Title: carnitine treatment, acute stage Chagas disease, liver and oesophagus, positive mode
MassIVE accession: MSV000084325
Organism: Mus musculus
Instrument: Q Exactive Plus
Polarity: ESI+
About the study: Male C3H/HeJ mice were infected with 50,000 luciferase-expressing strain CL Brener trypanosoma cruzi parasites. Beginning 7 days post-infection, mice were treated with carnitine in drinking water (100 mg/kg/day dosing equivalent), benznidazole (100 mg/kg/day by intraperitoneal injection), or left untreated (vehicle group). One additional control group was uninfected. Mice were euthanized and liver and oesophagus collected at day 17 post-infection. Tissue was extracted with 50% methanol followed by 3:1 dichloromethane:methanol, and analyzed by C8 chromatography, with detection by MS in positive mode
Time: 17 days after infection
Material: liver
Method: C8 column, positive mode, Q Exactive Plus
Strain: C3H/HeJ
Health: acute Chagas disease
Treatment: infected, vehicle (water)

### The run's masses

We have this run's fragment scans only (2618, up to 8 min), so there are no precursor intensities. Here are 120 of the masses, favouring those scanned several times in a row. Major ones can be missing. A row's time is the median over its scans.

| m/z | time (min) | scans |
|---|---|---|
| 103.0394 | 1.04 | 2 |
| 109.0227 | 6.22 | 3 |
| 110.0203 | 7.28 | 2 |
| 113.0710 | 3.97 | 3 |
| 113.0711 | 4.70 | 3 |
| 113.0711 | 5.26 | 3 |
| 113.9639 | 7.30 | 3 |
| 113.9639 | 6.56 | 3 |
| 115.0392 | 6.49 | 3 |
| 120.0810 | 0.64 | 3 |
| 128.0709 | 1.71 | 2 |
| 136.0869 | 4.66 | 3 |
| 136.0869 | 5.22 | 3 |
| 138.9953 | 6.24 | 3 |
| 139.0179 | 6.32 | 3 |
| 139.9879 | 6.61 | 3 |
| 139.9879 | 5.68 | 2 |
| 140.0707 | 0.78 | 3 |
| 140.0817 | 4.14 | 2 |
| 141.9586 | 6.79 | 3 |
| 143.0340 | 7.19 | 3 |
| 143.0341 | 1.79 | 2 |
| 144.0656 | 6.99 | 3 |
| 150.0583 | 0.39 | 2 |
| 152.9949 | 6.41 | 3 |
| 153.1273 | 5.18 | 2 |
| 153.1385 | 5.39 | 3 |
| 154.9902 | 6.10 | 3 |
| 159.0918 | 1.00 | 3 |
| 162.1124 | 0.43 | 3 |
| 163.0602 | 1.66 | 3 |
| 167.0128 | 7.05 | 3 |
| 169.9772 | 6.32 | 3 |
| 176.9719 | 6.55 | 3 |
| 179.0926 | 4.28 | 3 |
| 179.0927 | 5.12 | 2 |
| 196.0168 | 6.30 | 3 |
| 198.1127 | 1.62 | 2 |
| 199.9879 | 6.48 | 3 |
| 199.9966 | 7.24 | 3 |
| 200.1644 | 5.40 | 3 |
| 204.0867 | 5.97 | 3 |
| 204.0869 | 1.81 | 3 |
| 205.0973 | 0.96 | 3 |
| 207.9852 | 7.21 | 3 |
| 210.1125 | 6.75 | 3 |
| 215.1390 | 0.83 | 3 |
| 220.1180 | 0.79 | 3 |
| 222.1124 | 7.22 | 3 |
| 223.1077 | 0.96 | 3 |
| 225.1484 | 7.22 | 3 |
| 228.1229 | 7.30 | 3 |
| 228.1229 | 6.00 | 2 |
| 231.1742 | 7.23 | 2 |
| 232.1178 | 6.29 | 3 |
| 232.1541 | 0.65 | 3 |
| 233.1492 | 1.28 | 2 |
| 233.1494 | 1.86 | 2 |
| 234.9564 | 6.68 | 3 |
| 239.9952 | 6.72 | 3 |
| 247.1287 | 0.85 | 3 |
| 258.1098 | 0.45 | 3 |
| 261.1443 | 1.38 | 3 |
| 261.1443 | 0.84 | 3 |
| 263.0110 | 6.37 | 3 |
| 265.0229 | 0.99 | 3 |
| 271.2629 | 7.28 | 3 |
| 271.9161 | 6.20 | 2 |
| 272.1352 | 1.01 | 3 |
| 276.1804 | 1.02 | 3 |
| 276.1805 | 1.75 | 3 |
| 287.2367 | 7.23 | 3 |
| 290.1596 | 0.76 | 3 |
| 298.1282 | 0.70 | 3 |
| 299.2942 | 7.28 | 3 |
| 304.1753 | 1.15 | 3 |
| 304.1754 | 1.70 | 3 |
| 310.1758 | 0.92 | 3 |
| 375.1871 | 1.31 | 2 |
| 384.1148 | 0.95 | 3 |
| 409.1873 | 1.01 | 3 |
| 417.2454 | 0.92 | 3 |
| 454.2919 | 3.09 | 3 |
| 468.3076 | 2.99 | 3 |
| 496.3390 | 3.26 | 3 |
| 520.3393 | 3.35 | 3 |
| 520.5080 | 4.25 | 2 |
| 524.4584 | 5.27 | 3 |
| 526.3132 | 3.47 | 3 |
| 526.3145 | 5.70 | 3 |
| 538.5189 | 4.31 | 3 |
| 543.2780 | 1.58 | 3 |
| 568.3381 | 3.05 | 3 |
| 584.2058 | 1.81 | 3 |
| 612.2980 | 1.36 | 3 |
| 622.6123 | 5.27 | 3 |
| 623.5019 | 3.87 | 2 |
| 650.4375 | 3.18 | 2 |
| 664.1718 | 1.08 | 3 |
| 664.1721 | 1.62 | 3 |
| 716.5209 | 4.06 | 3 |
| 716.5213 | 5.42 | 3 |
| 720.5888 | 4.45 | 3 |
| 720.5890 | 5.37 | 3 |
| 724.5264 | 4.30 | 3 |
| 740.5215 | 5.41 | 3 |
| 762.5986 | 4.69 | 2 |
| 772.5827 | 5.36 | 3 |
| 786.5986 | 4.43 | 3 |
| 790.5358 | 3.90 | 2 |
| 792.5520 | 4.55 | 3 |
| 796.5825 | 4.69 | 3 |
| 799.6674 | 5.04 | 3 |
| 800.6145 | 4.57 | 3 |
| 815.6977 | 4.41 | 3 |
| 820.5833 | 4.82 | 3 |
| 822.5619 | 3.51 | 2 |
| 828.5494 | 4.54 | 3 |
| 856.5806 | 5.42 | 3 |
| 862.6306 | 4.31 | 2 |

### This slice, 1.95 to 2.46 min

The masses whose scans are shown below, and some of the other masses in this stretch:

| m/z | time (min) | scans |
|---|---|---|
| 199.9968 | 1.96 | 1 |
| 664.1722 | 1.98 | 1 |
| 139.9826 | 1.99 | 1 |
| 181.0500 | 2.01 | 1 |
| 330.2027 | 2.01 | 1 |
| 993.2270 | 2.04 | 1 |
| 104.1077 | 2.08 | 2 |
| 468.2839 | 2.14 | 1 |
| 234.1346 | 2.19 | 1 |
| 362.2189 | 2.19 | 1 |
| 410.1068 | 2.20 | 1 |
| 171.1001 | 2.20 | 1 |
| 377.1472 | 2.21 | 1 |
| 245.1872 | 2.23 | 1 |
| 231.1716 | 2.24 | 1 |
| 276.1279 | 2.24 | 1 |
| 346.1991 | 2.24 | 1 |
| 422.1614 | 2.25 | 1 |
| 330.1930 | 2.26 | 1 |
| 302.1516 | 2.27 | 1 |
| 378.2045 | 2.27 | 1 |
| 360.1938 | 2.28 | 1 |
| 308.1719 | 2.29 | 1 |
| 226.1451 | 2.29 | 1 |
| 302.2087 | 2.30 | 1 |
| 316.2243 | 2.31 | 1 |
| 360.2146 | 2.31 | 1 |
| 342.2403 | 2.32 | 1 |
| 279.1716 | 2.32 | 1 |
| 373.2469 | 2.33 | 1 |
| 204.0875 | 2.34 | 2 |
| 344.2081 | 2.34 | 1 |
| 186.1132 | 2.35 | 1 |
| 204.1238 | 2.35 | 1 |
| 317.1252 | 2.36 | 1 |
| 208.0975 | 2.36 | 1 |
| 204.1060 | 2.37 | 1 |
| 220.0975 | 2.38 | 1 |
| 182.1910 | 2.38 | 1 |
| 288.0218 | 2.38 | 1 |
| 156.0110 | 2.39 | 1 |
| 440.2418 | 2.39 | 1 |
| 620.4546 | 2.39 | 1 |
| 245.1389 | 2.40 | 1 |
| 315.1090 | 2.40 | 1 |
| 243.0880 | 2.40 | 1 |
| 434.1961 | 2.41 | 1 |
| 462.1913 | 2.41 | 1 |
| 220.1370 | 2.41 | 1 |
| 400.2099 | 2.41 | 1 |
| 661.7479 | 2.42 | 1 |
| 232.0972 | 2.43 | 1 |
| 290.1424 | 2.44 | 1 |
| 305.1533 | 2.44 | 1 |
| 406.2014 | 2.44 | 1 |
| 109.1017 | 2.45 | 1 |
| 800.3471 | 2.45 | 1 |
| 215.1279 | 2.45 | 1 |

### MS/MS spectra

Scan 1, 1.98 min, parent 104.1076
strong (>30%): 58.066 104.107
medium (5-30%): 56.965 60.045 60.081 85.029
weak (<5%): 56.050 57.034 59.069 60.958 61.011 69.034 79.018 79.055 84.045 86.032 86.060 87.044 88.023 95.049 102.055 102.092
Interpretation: Ion formula probably C5H14NO+.
Annotated peaks:
- 56.050 C3H6N+
- 57.034 C3H5O+
- 58.066 C3H8N+ loss of C2H6O
- 60.045 C2H6NO+ loss of C3H8
- 60.081 C3H10N+ loss of C2H4O
- 104.107 C5H14NO+ (precursor)

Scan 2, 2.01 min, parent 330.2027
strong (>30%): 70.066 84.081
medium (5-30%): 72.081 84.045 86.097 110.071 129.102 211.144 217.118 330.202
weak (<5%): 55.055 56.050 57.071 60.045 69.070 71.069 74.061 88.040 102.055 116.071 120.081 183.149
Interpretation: [M+H]+ of C15H27N3O5; a weak lead is Ile-Pro-Thr, CCC(C)C(N)C(=O)N1CCCC1C(=O)NC(C(=O)O)C(C)O or something close to it. Likely class: Carboxylic acids and derivatives.
Annotated peaks:
- 56.050 C3H6N+
- 60.045 C2H6NO+
- 70.066 C4H8N+
- 72.081 C4H10N+
- 84.045 C4H6NO+
- 84.081 C5H10N+
- 86.097 C5H12N+
- 102.055 C4H8NO2+
- 110.071 C5H8N3+
- 129.102 C6H13N2O+
- 211.144 C11H19N2O2+
- 217.118 C9H17N2O4+
- 330.202 C15H28N3O5+ (precursor)

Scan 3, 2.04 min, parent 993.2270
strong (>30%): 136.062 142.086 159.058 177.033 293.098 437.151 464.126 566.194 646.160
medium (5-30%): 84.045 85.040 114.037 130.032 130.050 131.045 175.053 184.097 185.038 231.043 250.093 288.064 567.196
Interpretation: Small ions: 130.050 C5H8NO3+, 85.040 C3H5N2O+, 84.045 C4H6NO+. No confident formula. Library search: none.

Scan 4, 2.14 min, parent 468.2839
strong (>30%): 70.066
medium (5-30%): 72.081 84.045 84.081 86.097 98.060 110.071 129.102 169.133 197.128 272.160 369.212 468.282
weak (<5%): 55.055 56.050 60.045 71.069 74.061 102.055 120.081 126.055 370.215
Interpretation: Small ions: 110.071 C5H8N3+, 86.097 C5H12N+, 84.081 C5H10N+, 84.045 C4H6NO+, 72.081 C4H10N+, 70.066 C4H8N+. Often a marker: 84.081 (lysine or pipecolate immonium), 70.066 (proline immonium); isomers are possible. Ranked ion formulas (unconfirmed): C27H38N3O4+ 0.11. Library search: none.

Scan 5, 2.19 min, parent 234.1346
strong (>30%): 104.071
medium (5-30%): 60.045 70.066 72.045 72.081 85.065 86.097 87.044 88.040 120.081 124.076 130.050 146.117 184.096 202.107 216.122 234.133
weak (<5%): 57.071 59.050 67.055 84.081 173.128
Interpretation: [M+H]+ of C10H19NO5; best candidate, uncertain: Methyl pantothenate, COC(=O)CCNC(=O)C(O)C(C)(C)CO.
Annotated peaks:
- 57.071 C4H9+
- 60.045 C2H6NO+
- 67.055 C5H7+
- 70.066 C4H8N+
- 72.045 C3H6NO+
- 72.081 C4H10N+
- 84.081 C5H10N+
- 85.065 C5H9O+
- 86.097 C5H12N+
- 87.044 C4H7O2+
- 88.040 C3H6NO2+
- 104.071 C4H10NO2+
- 120.081 C8H10N+
- 124.076 C7H10NO+
- 130.050 C5H8NO3+
- 146.117 C7H16NO2+ loss of C3H4O3
- 184.096 C9H14NO3+
- 202.107 C9H16NO4+ loss of CH4O
- 234.133 C10H20NO5+ (precursor)
Ranked candidates for C10H19NO5 [M+H]+:
- Methyl pantothenate, COC(=O)CCNC(=O)C(O)C(C)(C)CO: 0.62
- not listed: 0.38

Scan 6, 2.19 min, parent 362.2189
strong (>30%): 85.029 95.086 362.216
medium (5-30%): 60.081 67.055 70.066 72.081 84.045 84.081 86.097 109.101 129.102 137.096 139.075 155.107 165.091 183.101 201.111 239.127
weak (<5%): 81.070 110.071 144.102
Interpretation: Tentatively the lipid CAR 10:1;O3 (C17H31NO7, [M+H]+). This scan alone may not settle the call.
Annotated peaks:
- 60.081 C3H10N+
- 67.055 C5H7+
- 70.066 C4H8N+
- 72.081 C4H10N+
- 81.070 C6H9+
- 84.045 C4H6NO+
- 84.081 C5H10N+
- 85.029 C4H5O2+
- 86.097 C5H12N+
- 95.086 C7H11+
- 109.101 C8H13+
- 137.096 C9H13O+
- 139.075 C8H11O2+
- 144.102 C7H14NO2+
- 155.107 C9H15O2+
- 165.091 C10H13O2+
- 183.101 C10H15O3+
- 201.111 C10H17O4+
- 362.216 C17H32NO7+ (precursor)

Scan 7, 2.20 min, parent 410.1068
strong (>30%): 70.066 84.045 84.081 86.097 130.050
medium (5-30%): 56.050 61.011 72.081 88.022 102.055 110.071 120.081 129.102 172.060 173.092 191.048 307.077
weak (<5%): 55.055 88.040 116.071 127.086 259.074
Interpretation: Ion formula probably C14H24N3O7S2+. This scan alone may not settle the call.
Annotated peaks:
- 55.055 C4H7+
- 56.050 C3H6N+
- 61.011 C2H5S+
- 70.066 C4H8N+
- 72.081 C4H10N+
- 84.045 C4H6NO+
- 84.081 C5H10N+
- 86.097 C5H12N+
- 88.022 C3H6NS+
- 88.040 C3H6NO2+
- 102.055 C4H8NO2+
- 110.071 C5H8N3+
- 116.071 C5H10NO2+
- 120.081 C8H10N+
- 127.086 C6H11N2O+
- 129.102 C6H13N2O+
- 130.050 C5H8NO3+
- 172.060 C7H10NO4+
- 173.092 C7H13N2O3+
- 191.048 C6H11N2O3S+
Ranked candidates for C14H23N3O7S2 [M+H]+:
- CSCSCC(NC(=O)CCC(NC(C)=O)C(=O)O)C(=O)NCC(=O)O (in silico): 0.07
- CSCSCC(NC(=O)C(CCC(=O)O)NC(C)=O)C(=O)NCC(=O)O: 0.04
- not listed: 0.89

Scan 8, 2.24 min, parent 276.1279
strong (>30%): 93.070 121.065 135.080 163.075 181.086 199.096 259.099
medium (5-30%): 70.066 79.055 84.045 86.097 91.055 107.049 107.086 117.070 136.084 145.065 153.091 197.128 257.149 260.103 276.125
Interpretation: Ion formula probably C12H22NO4S+.
Annotated peaks:
- 79.055 C6H7+
- 91.055 C7H7+
- 93.070 C7H9+
- 107.049 C7H7O+
- 107.086 C8H11+
- 117.070 C9H9+
- 121.065 C8H9O+
- 135.080 C9H11O+
- 145.065 C10H9O+
- 153.091 C9H13O2+
- 163.075 C10H11O2+
- 181.086 C10H13O3+
- 199.096 C10H15O4+ loss of C2H7NS
- 259.099 C12H19O4S+ loss of NH3
- 276.125 C12H22NO4S+ (precursor)

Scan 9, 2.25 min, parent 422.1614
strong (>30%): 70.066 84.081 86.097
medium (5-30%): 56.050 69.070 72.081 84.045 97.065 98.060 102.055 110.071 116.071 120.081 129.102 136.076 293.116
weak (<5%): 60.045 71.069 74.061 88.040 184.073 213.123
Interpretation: Small ions: 120.081 C8H10N+, 116.071 C5H10NO2+, 102.055 C4H8NO2+, 86.097 C5H12N+, 84.081 C5H10N+, 84.045 C4H6NO+, 72.081 C4H10N+, 70.066 C4H8N+, 69.070 C5H9+, 56.050 C3H6N+. Often a marker: 84.081 (lysine or pipecolate immonium), 84.045 (glutamate or glutamine fragment), 70.066 (proline immonium); isomers are possible. No confident formula. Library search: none.

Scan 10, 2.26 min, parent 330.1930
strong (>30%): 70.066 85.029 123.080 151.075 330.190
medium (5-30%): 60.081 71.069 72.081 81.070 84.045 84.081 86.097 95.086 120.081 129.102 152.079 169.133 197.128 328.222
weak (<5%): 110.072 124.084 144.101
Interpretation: Small ions: 120.081 C8H10N+, 95.086 C7H11+, 86.097 C5H12N+, 85.029 C4H5O2+, 84.081 C5H10N+, 84.045 C4H6NO+, 81.070 C6H9+, 72.081 C4H10N+, 70.066 C4H8N+, 60.081 C3H10N+. Often a marker: 86.097 (leucine or isoleucine immonium), 85.029 (the acylcarnitine marker), 70.066 (proline immonium); isomers are possible. No confident formula. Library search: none.

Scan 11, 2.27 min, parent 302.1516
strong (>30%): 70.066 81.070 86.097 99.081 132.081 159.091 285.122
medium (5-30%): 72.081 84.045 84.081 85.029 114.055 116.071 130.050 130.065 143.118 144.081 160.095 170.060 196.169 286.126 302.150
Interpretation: Small ions: 159.091 C10H11N2+, 144.081 C10H10N+, 132.081 C9H10N+, 130.065 C9H8N+, 130.050 C5H8NO3+, 116.071 C5H10NO2+, 114.055 C5H8NO2+, 86.097 C5H12N+, 85.029 C4H5O2+, 84.081 C5H10N+, 84.045 C4H6NO+, 81.070 C6H9+, 72.081 C4H10N+, 70.066 C4H8N+. Often a marker: 159.091 (tryptophan immonium), 130.065 (indole methylene), 86.097 (leucine or isoleucine immonium); isomers are possible. No confident formula. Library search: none.

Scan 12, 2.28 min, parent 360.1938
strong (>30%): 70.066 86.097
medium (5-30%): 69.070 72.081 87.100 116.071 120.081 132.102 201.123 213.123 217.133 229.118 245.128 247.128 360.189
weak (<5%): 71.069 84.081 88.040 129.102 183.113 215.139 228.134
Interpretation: [M+H]+ of C19H25N3O4; probably Phe-Pro-Pro, NC(Cc1ccccc1)C(=O)N1CCCC1C(=O)N1CCCC1C(=O)O or a near isomer.
Annotated peaks:
- 69.070 C5H9+
- 70.066 C4H8N+
- 72.081 C4H10N+
- 84.081 C5H10N+
- 86.097 C5H12N+
- 116.071 C5H10NO2+
- 120.081 C8H10N+
- 132.102 C6H14NO2+
- 201.123 C9H17N2O3+
- 213.123 C10H17N2O3+
- 217.133 C13H17N2O+
- 228.134 C10H18N3O3+
- 229.118 C10H17N2O4+
- 245.128 C14H17N2O2+
- 360.189 C19H26N3O4+ (precursor)

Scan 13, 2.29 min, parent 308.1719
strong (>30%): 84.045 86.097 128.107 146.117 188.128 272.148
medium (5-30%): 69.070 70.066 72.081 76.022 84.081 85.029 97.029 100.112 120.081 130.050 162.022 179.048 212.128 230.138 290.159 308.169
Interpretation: Ion formula probably C14H22N5O3+. This spectrum alone may not be enough to confirm it.
Annotated peaks:
- 69.070 C5H9+
- 70.066 C4H8N+
- 72.081 C4H10N+
- 84.045 C4H6NO+
- 84.081 C5H10N+
- 85.029 C4H5O2+
- 86.097 C5H12N+
- 97.029 C5H5O2+
- 100.112 C6H14N+
- 120.081 C8H10N+
- 128.107 C7H14NO+
- 130.050 C5H8NO3+
- 146.117 C7H16NO2+
- 188.128 C9H18NO3+
- 212.128 C11H18NO3+ loss of C3H4N4
- 308.169 C14H22N5O3+ (precursor)

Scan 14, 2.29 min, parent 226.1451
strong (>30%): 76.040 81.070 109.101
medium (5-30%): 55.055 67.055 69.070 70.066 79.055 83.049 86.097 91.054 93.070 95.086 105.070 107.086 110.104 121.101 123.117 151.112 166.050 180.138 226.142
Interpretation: Small ions: 123.117 C9H15+, 121.101 C9H13+, 109.101 C8H13+, 107.086 C8H11+, 105.070 C8H9+, 95.086 C7H11+, 93.070 C7H9+, 91.054 C7H7+, 86.097 C5H12N+, 83.049 C5H7O+, 81.070 C6H9+, 79.055 C6H7+, 76.040 C2H6NO2+, 70.066 C4H8N+, 69.070 C5H9+, 67.055 C5H7+, 55.055 C4H7+. Often a marker: 86.097 (leucine or isoleucine immonium), 70.066 (proline immonium); isomers are possible. No confident formula. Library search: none.

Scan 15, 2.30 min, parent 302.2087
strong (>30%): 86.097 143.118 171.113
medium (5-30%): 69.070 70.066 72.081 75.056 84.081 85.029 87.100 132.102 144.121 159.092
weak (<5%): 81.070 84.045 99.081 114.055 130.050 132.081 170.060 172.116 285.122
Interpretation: Ion C14H28N3O4+, likely [M+H]+ of C14H27N3O4; structure open.
Annotated peaks:
- 69.070 C5H9+
- 70.066 C4H8N+
- 72.081 C4H10N+
- 75.056 C2H7N2O+
- 81.070 C6H9+
- 84.081 C5H10N+
- 85.029 C4H5O2+
- 86.097 C5H12N+
- 132.102 C6H14NO2+
- 143.118 C7H15N2O+
- 159.092 C10H11N2+
- 171.113 C8H15N2O2+
Ranked candidates for C14H27N3O4 [M+H]+:
- Gly-Ile-Ile, CCC(C)C(NC(=O)C(NC(=O)CN)C(C)CC)C(=O)O: 0.17
- Gly-Leu-Ile, CCC(C)C(NC(=O)C(CC(C)C)NC(=O)CN)C(=O)O: 0.05
- Gly-Ile-Leu, CCC(C)C(NC(=O)CN)C(=O)NC(CC(C)C)C(=O)O: 0.04
- not listed: 0.74

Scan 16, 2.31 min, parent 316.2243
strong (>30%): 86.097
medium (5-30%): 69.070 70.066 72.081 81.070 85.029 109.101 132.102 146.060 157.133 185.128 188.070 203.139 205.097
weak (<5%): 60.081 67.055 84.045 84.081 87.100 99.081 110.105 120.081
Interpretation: [M+H]+ of C15H29N3O4; a weak lead is Ala-Leu-Ile, CCC(C)C(NC(=O)C(CC(C)C)NC(=O)C(C)N)C(=O)O or something close to it.
Annotated peaks:
- 67.055 C5H7+
- 69.070 C5H9+
- 70.066 C4H8N+
- 72.081 C4H10N+
- 81.070 C6H9+
- 84.081 C5H10N+
- 85.029 C4H5O2+
- 86.097 C5H12N+
- 99.081 C6H11O+
- 109.101 C8H13+
- 132.102 C6H14NO2+
- 146.060 C9H8NO+
- 157.133 C8H17N2O+
- 185.128 C9H17N2O2+
- 203.139 C9H19N2O3+

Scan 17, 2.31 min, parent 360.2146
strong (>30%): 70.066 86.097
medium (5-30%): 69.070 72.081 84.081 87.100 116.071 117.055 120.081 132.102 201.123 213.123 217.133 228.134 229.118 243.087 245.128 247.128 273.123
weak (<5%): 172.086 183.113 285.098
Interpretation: Ion C16H30N3O6+, likely [M+H]+ of C16H29N3O6; structure open.
Annotated peaks:
- 69.070 C5H9+
- 70.066 C4H8N+
- 72.081 C4H10N+
- 84.081 C5H10N+
- 86.097 C5H12N+
- 116.071 C5H10NO2+
- 117.055 C5H9O3+
- 120.081 C8H10N+
- 132.102 C6H14NO2+
- 172.086 C10H10N3+
- 183.113 C9H15N2O2+
- 201.123 C9H17N2O3+
- 213.123 C10H17N2O3+
- 217.133 C13H17N2O+
- 228.134 C10H18N3O3+
- 229.118 C10H17N2O4+
- 243.087 C11H15O6+
- 245.128 C14H17N2O2+
- 247.128 C10H19N2O5+

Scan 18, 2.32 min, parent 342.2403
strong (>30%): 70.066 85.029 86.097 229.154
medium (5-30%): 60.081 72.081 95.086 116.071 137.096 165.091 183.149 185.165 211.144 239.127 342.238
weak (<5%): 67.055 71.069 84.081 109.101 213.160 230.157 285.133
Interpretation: Ion formula probably C17H32N3O4+.
Annotated peaks:
- 60.081 C3H10N+
- 67.055 C5H7+
- 70.066 C4H8N+
- 72.081 C4H10N+
- 85.029 C4H5O2+
- 86.097 C5H12N+
- 95.086 C7H11+
- 109.101 C8H13+
- 116.071 C5H10NO2+
- 137.096 C9H13O+
- 165.091 C10H13O2+
- 183.149 C10H19N2O+
- 185.165 C10H21N2O+
- 211.144 C11H19N2O2+
- 213.160 C11H21N2O2+
- 229.154 C11H21N2O3+
- 239.127 C13H19O4+
- 342.238 C17H32N3O4+ (precursor)

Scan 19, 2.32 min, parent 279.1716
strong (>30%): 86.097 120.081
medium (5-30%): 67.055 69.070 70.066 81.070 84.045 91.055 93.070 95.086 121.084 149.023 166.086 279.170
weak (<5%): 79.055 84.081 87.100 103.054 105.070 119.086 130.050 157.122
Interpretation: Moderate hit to H-Leu-Phe-OH, CC(C)CC(N)C(=O)NC(Cc1ccccc1)C(=O)O; C15H22N2O3 as [M+H]+. The formula is firmer than the structure.
Annotated peaks:
- 69.070 C5H9+
- 70.066 C4H8N+
- 81.070 C6H9+
- 84.045 C4H6NO+
- 84.081 C5H10N+
- 86.097 C5H12N+
- 93.070 C7H9+
- 95.086 C7H11+
- 120.081 C8H10N+
- 149.023 C8H5O3+
- 166.086 C9H12NO2+
- 279.170 C15H23N2O3+ (precursor)

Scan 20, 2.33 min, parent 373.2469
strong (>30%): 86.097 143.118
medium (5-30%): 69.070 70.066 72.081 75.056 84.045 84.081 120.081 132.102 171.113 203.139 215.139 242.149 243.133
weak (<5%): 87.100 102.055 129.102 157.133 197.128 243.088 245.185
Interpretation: Ion C17H33N4O5+, likely [M+H]+ of C17H32N4O5; structure open.
Annotated peaks:
- 69.070 C5H9+
- 70.066 C4H8N+
- 72.081 C4H10N+
- 75.056 C2H7N2O+
- 84.045 C4H6NO+
- 84.081 C5H10N+
- 86.097 C5H12N+
- 102.055 C4H8NO2+
- 120.081 C8H10N+
- 129.102 C6H13N2O+
- 132.102 C6H14NO2+
- 143.118 C7H15N2O+
- 171.113 C8H15N2O2+
- 197.128 C10H17N2O2+
- 203.139 C9H19N2O3+
- 215.139 C10H19N2O3+
- 242.149 C11H20N3O3+
- 243.133 C11H19N2O4+

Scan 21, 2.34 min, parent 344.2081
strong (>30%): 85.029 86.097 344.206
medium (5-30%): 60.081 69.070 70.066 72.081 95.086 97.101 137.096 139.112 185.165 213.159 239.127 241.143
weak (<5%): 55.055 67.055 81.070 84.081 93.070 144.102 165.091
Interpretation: Level 3: CAR 10:2;O2 | C17H29NO6 | [M+H]+. The places of the oxygens and of any double bond are not determined.
Annotated peaks:
- 60.081 C3H10N+
- 67.055 C5H7+
- 69.070 C5H9+
- 70.066 C4H8N+
- 72.081 C4H10N+
- 81.070 C6H9+
- 85.029 C4H5O2+
- 86.097 C5H12N+
- 95.086 C7H11+
- 97.101 C7H13+
- 137.096 C9H13O+
- 139.112 C9H15O+
- 144.102 C7H14NO2+
- 239.127 C13H19O4+
- 241.143 C13H21O4+
- 344.206 C17H30NO6+ (precursor)

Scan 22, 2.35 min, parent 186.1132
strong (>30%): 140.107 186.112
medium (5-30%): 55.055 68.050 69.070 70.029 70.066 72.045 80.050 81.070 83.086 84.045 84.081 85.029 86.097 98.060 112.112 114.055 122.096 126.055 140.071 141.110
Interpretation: Ion formula C9H16NO3+; adduct and structure open.
Annotated peaks:
- 55.055 C4H7+
- 68.050 C4H6N+
- 69.070 C5H9+
- 70.029 C3H4NO+
- 70.066 C4H8N+
- 72.045 C3H6NO+
- 80.050 C5H6N+
- 81.070 C6H9+
- 83.086 C6H11+
- 84.045 C4H6NO+
- 84.081 C5H10N+
- 85.029 C4H5O2+
- 86.097 C5H12N+
- 98.060 C5H8NO+ loss of C4H8O2
- 112.112 C7H14N+ loss of C2H2O3
- 114.055 C5H8NO2+ loss of C4H8O
- 122.096 C8H12N+ loss of CH2O2 + H2O
- 126.055 C6H8NO2+ loss of C3H8O
- 140.071 C7H10NO2+ loss of C2H6O
- 140.107 C8H14NO+ loss of CH2O2
- 186.112 C9H16NO3+ (precursor)

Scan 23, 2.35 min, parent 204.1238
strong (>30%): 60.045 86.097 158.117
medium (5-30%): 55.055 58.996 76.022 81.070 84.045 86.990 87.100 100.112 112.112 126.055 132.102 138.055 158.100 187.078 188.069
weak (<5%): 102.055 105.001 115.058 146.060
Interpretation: Ion formula C9H18NO4+; adduct and structure open.
Annotated peaks:
- 55.055 C4H7+
- 60.045 C2H6NO+
- 81.070 C6H9+
- 84.045 C4H6NO+
- 86.097 C5H12N+
- 100.112 C6H14N+
- 102.055 C4H8NO2+
- 112.112 C7H14N+ loss of C2H4O4
- 126.055 C6H8NO2+
- 132.102 C6H14NO2+ loss of C3H4O2
- 138.055 C7H8NO2+
- 158.117 C8H16NO2+ loss of CH2O2

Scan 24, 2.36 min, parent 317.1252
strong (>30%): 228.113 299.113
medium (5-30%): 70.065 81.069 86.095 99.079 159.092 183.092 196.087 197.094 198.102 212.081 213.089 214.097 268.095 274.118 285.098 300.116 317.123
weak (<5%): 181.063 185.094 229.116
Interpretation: Ion C15H17N4O4+, likely [M+H]+ of C15H16N4O4; structure open. This scan alone may not settle the call.
Annotated peaks:
- 70.065 C4H8N+
- 81.069 C6H9+
- 159.092 C10H11N2+
- 183.092 C12H11N2+
- 196.087 C12H10N3+
- 198.102 C12H12N3+
- 212.081 C12H10N3O+
- 214.097 C12H12N3O+
- 228.113 C13H14N3O+ loss of C2H3NO3
- 274.118 C14H16N3O3+ loss of HNCO
- 285.098 C14H13N4O3+ loss of CH4O
- 299.113 C15H15N4O3+ loss of H2O
- 317.123 C15H17N4O4+ (precursor)

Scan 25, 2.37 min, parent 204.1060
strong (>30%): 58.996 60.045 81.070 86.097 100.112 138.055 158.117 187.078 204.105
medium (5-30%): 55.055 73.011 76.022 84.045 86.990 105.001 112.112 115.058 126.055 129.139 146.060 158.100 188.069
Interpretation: Ion C9H18NO2S+, likely [M+H]+ of C9H17NO2S; structure open. This scan alone may not settle the call.
Annotated peaks:
- 55.055 C4H7+
- 58.996 C2H3S+
- 60.045 C2H6NO+
- 73.011 C3H5S+
- 76.022 C2H6NS+
- 81.070 C6H9+
- 84.045 C4H6NO+
- 86.097 C5H12N+
- 86.990 C3H3OS+
- 100.112 C6H14N+
- 105.001 C3H5O2S+ loss of C6H13N
- 112.112 C7H14N+ loss of C2H4O2S
- 115.058 C6H11S+ loss of C3H7NO2
- 126.055 C6H8NO2+
- 158.100 C8H16NS+ loss of CH2O2
- 158.117 C8H16NO2+ loss of CH2S
- 187.078 C9H15O2S+ loss of NH3
- 204.105 C9H18NO2S+ (precursor)
Ranked candidates for C9H17NO2S [M+H]+:
- 2-pentyl-1,3-thiazolidine-4-carboxylic acid, CCCCCC1NC(C(=O)O)CS1: 0.30
- 2-pentan-2-yl-1,3-thiazolidine-4-carboxylic acid, CCCC(C)C1NC(C(=O)O)CS1: 0.05
- not listed: 0.65

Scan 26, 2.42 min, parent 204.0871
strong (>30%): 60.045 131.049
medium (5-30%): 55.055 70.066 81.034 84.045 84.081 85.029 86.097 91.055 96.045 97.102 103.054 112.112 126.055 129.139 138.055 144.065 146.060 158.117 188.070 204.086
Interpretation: Ion formula C8H14NO5+; adduct and structure open. This scan alone may not settle the call.
Annotated peaks:
- 55.055 C4H7+
- 60.045 C2H6NO+
- 70.066 C4H8N+
- 81.034 C5H5O+
- 84.045 C4H6NO+
- 84.081 C5H10N+
- 85.029 C4H5O2+
- 86.097 C5H12N+
- 91.055 C7H7+
- 96.045 C5H6NO+
- 97.102 C7H13+
- 126.055 C6H8NO2+ loss of C2H6O3
- 138.055 C7H8NO2+
- 144.065 C6H10NO3+ loss of C2H4O2
- 204.086 C8H14NO5+ (precursor)
Ranked candidates for C8H15NO6 [M+H-H2O]+:
- N-Acetyl-glucopyranosylamine, CC(=O)NC1OC(CO)C(O)C(O)C1O: 0.09
- N-acetylglucosamine, CC(=O)NC1C(O)OC(CO)C(O)C1O: 0.03
- not listed: 0.88

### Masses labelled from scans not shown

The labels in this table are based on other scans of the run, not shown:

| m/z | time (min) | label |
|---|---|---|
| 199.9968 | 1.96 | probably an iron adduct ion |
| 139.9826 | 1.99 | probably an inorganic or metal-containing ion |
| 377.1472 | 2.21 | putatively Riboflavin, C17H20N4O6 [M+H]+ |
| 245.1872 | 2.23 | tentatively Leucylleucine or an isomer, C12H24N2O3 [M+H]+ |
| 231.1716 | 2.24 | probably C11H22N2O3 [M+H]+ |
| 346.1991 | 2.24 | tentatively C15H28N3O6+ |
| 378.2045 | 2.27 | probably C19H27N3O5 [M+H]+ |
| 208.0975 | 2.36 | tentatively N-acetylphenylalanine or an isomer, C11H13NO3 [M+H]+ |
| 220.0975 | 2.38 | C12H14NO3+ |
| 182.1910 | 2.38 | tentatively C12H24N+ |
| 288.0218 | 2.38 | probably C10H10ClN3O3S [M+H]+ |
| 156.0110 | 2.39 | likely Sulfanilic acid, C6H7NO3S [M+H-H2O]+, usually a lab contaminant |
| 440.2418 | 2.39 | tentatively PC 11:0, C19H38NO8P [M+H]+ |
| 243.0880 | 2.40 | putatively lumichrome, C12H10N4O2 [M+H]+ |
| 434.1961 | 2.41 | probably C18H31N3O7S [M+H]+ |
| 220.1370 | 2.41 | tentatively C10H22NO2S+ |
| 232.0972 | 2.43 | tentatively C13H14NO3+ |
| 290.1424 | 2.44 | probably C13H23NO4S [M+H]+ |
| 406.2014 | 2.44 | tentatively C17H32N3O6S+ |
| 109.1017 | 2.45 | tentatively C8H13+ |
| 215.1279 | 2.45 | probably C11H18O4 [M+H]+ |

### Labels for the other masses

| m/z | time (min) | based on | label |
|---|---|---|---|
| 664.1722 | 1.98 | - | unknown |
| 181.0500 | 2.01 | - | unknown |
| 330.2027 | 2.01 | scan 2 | tentatively Ile-Pro-Thr or an isomer, C15H27N3O5 [M+H]+ |
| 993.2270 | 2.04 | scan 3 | unknown |
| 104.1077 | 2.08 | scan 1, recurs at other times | tentatively C5H14NO+ (perhaps background, or a peak's tail) |
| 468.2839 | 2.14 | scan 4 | unknown |
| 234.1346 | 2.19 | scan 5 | tentatively Methyl pantothenate, C10H19NO5 [M+H]+ |
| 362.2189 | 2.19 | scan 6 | tentatively CAR 10:1;O3, C17H31NO7 [M+H]+ |
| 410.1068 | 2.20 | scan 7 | tentatively C14H24N3O7S2+ |
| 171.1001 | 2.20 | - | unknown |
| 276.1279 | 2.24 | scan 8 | tentatively C12H22NO4S+ |
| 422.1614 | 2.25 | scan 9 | unknown |
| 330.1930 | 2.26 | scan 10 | unknown |
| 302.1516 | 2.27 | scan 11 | unknown |
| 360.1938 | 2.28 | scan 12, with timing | likely Phe-Pro-Pro or an isomer, C19H25N3O4 [M+H]+, though it may just be [M+H-H2O]+ of the molecule that gives 378.2045 (C19H27N3O5) |
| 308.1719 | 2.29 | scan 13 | tentatively C14H22N5O3+ |
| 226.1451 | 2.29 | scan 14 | unknown |
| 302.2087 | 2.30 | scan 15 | probably C14H27N3O4 [M+H]+ |
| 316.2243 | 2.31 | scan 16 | tentatively Ala-Leu-Ile or an isomer, C15H29N3O4 [M+H]+ |
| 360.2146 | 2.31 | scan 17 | probably C16H29N3O6 [M+H]+ |
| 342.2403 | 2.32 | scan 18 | tentatively C17H32N3O4+ |
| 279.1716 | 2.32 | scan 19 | tentatively H-Leu-Phe-OH or an isomer, C15H22N2O3 [M+H]+ |
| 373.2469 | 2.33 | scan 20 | probably C17H32N4O5 [M+H]+ |
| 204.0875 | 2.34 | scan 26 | probably C8H14NO5+ |
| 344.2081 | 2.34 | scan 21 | CAR 10:2;O2, C17H29NO6 [M+H]+ |
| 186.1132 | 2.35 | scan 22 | C9H16NO3+ |
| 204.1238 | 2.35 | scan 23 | C9H18NO4+ |
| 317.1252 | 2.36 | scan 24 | probably C15H16N4O4 [M+H]+ |
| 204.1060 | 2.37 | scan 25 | probably C9H17NO2S [M+H]+ |
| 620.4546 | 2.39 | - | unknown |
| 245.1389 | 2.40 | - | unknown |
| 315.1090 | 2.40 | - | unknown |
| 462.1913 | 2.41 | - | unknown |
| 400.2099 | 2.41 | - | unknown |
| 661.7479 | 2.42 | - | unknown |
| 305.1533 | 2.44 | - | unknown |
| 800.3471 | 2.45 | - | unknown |